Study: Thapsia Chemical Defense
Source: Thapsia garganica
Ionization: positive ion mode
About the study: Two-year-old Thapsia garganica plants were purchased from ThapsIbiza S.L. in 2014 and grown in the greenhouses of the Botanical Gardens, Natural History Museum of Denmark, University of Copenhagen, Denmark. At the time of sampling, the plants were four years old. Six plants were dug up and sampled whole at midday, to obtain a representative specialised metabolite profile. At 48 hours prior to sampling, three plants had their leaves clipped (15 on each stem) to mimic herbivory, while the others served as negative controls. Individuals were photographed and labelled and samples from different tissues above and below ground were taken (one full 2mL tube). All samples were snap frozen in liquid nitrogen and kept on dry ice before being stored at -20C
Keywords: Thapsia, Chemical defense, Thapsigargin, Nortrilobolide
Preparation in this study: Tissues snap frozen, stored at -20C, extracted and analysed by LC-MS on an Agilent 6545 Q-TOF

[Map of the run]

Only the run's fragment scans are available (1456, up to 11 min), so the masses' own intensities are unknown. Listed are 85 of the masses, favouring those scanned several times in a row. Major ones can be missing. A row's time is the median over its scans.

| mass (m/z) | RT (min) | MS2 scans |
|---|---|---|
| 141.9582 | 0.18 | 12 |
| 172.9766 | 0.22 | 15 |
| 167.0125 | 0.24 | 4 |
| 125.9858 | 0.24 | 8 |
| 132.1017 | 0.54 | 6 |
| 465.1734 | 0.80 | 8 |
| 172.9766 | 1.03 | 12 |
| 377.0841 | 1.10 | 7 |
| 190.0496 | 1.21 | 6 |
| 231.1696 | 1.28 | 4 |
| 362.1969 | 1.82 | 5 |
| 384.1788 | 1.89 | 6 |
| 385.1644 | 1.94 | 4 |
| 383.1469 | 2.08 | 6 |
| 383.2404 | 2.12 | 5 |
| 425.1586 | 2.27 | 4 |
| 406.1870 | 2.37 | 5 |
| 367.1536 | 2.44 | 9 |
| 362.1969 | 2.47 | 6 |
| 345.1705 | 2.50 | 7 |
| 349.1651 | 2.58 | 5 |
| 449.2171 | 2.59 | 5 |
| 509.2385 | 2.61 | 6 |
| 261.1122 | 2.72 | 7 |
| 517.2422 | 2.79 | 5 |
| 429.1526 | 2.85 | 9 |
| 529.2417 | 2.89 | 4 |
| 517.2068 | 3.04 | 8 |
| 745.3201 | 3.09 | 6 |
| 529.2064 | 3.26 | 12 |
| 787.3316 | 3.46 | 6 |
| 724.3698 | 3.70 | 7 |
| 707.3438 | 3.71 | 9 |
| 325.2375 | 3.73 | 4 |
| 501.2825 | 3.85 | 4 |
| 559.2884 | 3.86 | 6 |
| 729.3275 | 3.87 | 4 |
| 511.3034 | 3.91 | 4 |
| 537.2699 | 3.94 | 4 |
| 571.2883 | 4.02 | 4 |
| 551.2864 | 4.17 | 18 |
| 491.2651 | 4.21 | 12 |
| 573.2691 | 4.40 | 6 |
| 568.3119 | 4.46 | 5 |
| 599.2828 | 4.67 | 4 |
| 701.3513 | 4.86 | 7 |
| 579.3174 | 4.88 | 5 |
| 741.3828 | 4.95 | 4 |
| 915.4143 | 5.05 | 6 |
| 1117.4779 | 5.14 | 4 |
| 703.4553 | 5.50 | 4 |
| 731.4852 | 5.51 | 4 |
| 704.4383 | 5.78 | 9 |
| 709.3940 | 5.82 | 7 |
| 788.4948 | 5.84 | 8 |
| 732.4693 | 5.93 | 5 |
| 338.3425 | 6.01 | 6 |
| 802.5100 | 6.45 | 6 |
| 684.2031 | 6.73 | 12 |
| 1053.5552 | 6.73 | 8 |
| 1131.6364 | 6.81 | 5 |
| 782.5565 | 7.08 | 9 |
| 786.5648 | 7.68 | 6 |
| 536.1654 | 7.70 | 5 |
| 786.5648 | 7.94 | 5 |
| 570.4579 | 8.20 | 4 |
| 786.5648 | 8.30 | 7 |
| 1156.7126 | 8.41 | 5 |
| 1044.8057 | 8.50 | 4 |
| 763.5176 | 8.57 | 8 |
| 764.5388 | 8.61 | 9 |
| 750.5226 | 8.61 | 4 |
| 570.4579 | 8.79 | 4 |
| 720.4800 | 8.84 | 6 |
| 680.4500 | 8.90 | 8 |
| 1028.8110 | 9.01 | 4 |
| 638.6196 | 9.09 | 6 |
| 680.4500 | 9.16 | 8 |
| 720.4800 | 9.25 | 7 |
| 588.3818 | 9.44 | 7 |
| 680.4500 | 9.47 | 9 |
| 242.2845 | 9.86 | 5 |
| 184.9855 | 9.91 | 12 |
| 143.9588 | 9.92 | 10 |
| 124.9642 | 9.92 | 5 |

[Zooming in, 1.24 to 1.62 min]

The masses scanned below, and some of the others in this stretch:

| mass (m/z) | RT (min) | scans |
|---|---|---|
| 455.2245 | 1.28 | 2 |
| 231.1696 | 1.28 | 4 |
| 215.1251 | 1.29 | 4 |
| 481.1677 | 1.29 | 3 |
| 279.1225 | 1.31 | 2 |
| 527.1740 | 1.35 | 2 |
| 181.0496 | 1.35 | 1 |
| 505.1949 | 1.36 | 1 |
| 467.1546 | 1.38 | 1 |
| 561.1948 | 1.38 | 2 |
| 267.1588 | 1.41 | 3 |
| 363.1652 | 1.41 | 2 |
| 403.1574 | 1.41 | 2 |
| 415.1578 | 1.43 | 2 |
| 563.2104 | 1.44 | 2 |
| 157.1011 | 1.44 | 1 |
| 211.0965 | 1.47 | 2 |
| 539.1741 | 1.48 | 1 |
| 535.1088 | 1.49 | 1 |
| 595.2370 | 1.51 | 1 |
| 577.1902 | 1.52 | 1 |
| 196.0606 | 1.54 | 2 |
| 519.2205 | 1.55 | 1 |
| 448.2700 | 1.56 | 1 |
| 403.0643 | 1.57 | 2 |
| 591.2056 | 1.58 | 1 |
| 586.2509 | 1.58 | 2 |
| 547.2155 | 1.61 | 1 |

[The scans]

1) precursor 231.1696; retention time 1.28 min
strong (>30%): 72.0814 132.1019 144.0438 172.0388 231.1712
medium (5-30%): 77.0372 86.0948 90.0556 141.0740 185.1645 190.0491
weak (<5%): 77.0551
Precursor loses CH2O2 to 185.1645. Assigned product ions: 185.1645 C10H21N2O+, 132.1019 C6H14NO2+, 90.0556 C3H8NO2+, 77.0372 C6H5+, 72.0814 C4H10N+. Tentatively Valylleucine, CC(C)CC(NC(=O)C(N)C(C)C)C(=O)O or a related isomer (C11H22N2O3, [M+H]+).

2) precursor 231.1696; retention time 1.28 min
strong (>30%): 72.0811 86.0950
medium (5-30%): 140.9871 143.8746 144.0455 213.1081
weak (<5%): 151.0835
C11H23N2O3+; most likely C11H22N2O3 as [M+H]+. No structure assigned. This scan alone may not settle the call.
Possible structures for C11H22N2O3 [M+H]+ (probability): Valylleucine, CC(C)CC(NC(=O)C(N)C(C)C)C(=O)O 0.42 | ValylIsoleucine, CCC(C)C(NC(=O)C(N)C(C)C)C(=O)O 0.03 | none of these 0.55

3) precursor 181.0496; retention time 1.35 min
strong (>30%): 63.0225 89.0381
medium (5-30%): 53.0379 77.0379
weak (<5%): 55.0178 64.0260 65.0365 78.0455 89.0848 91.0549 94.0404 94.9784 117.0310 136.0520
Assigned ions: 89.0381 C7H5+, 77.0379 C6H5+, 63.0225 C5H3+. Composition C9H9O4+; not identified further.

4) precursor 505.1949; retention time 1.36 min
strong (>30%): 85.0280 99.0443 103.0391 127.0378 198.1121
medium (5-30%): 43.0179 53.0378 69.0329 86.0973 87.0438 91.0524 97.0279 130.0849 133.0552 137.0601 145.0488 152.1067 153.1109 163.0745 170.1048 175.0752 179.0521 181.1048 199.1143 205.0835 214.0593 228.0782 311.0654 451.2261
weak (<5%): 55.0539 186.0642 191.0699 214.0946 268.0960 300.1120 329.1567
By mass alone: 103.0391 C4H7O3+, 99.0443 C5H7O2+, 87.0438 C4H7O2+, 85.0280 C4H5O2+, 43.0179 C2H3O+.

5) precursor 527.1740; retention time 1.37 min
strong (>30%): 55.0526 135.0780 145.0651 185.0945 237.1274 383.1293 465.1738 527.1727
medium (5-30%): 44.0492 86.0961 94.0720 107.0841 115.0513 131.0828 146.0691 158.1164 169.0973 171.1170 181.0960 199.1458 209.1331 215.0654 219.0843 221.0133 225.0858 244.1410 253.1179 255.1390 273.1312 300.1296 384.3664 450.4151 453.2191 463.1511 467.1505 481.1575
Precursor loses C2H4O2 to 467.1505. By mass alone: 171.1170 C13H15+, 86.0961 C5H12N+, 44.0492 C2H6N+.

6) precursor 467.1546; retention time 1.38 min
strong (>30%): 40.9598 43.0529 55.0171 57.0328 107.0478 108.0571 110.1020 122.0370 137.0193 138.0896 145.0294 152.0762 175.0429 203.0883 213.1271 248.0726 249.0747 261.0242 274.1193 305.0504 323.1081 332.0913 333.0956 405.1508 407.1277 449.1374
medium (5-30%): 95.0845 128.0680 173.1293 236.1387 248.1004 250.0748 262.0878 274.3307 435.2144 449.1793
By mass alone: 57.0328 C3H5O+, 55.0171 C3H3O+.

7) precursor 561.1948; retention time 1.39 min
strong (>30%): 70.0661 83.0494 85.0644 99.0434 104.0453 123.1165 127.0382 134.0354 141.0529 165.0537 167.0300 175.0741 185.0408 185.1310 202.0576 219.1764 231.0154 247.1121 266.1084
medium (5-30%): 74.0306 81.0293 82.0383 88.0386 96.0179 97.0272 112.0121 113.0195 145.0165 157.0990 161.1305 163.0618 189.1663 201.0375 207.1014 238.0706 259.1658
By mass alone: 123.1165 C9H15+, 96.0179 C3H2N3O+, 88.0386 C3H6NO2+, 83.0494 C5H7O+.

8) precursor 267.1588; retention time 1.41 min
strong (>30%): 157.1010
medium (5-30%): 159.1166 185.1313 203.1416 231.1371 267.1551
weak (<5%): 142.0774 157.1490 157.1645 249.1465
Peaks explained: 231.1371 C15H19O2+, 159.1166 C12H15+, 157.1010 C12H13+. C15H23O4+; most likely C15H22O4 as [M+H]+. No structure assigned.

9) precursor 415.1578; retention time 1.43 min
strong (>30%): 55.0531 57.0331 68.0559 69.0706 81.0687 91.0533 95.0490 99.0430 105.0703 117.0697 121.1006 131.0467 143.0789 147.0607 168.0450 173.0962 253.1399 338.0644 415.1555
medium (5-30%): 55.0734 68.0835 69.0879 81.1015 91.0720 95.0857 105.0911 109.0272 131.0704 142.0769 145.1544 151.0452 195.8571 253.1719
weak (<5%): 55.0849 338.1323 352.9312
Precursor loses C12H20O10 to 91.0533. By mass alone: 121.1006 C9H13+, 117.0697 C9H9+, 69.0706 C5H9+, 57.0331 C3H5O+, 55.0531 C4H7+.

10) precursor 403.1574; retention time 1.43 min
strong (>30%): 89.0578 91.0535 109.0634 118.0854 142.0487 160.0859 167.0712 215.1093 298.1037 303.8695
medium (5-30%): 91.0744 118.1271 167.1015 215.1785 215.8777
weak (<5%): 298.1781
Best ion formula, uncertain: C16H28NaO10+. This scan alone may not settle the call.

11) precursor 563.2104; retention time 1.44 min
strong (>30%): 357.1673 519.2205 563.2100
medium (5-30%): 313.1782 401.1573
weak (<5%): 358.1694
Precursor loses CO2 to 519.2205, C6H10O5 to 401.1573. Best ion formula, uncertain: C26H36NaO12+. This scan alone may not settle the call.

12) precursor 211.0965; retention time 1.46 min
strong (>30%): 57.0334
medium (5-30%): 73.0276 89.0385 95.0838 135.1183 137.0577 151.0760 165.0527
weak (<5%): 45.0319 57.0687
Peaks explained: 151.0760 C9H11O2+, 89.0385 C7H5+, 73.0276 C3H5O2+, 57.0334 C3H5O+. C11H15O4+; most likely C11H14O4 as [M+H]+. No structure assigned.

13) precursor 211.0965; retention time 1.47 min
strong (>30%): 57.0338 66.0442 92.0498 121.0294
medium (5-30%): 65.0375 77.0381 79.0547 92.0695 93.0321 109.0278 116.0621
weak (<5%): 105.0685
Precursor loses C6H10O4 to 65.0375. Peaks explained: 109.0278 C6H5O2+, 93.0321 C6H5O+, 79.0547 C6H7+, 77.0381 C6H5+, 65.0375 C5H5+, 57.0338 C3H5O+. Best ion formula, uncertain: C11H15O4+.

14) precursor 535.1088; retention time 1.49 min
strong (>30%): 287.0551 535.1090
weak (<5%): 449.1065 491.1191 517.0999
Fragments: 449.1065 C21H21O11+, 287.0551 C15H11O6+. C24H23O14+; most likely C24H22O14 as [M+H]+. No structure assigned.

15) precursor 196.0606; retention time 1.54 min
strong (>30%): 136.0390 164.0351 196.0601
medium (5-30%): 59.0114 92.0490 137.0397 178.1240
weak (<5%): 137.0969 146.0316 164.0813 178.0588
Assigned product ions: 136.0390 C7H6NO2+, 92.0490 C6H6N+, 59.0114 C2H3O2+. C9H10NO4+; most likely C9H9NO4 as [M+H]+. No structure assigned.
Possible structures for C9H9NO4 [M+H]+ (probability): methyl 3-methyl-2-nitrobenzoate, COC(=O)c1cccc(C)c1[N+](=O)[O-] 0.11 | 7-hydroxy-2-methoxy-4H-1,4-benzoxazin-3-one, COC1Oc2cc(O)ccc2NC1=O 0.05 | COC(=O)C1=CNC2=C(C1)C(=O)OC2 0.04 | none of these 0.80

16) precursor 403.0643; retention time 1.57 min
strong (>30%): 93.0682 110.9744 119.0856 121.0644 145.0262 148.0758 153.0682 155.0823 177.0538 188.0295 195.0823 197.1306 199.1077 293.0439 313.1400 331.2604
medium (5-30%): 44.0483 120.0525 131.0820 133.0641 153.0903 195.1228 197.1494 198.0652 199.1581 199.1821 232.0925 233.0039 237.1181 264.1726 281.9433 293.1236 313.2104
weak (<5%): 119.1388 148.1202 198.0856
Composition C17H16NaO10+; not identified further. This scan alone may not settle the call.

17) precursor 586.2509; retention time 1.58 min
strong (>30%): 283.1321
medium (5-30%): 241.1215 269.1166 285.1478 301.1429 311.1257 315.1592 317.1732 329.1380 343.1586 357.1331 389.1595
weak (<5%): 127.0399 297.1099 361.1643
Fragment formulas: 315.1592 C19H23O4+, 301.1429 C18H21O4+, 285.1478 C18H21O3+, 283.1321 C18H19O3+. Best ion formula, uncertain: C27H40NO13+.

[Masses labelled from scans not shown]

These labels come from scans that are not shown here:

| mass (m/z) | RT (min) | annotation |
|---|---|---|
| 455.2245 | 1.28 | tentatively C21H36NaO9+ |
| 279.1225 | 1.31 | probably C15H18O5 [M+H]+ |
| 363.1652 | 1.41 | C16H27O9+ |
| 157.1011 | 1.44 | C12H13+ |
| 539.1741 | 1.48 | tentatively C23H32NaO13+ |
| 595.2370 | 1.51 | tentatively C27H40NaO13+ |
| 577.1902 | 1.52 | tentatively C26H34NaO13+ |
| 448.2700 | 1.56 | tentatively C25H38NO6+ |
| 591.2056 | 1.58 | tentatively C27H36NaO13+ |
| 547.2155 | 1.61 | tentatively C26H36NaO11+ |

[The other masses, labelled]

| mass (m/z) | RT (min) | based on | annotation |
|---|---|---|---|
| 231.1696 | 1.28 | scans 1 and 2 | tentatively Valylleucine or an isomer, C11H22N2O3 [M+H]+ |
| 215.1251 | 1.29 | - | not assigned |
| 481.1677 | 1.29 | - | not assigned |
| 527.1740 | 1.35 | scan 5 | not assigned |
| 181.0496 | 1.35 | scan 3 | C9H9O4+ |
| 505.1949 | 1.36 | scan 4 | not assigned |
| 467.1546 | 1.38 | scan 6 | not assigned |
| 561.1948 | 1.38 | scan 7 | not assigned |
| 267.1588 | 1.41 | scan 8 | probably C15H22O4 [M+H]+ |
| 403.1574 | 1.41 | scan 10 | tentatively C16H28NaO10+ |
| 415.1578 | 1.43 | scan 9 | not assigned |
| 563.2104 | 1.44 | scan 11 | tentatively C26H36NaO12+ |
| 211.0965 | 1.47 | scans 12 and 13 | probably C11H14O4 [M+H]+ |
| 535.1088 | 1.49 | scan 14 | probably C24H22O14 [M+H]+ |
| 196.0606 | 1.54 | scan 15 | probably C9H9NO4 [M+H]+ |
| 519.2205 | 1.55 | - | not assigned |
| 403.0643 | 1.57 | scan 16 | probably C17H16NaO10+ |
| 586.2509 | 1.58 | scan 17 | tentatively C27H40NO13+ |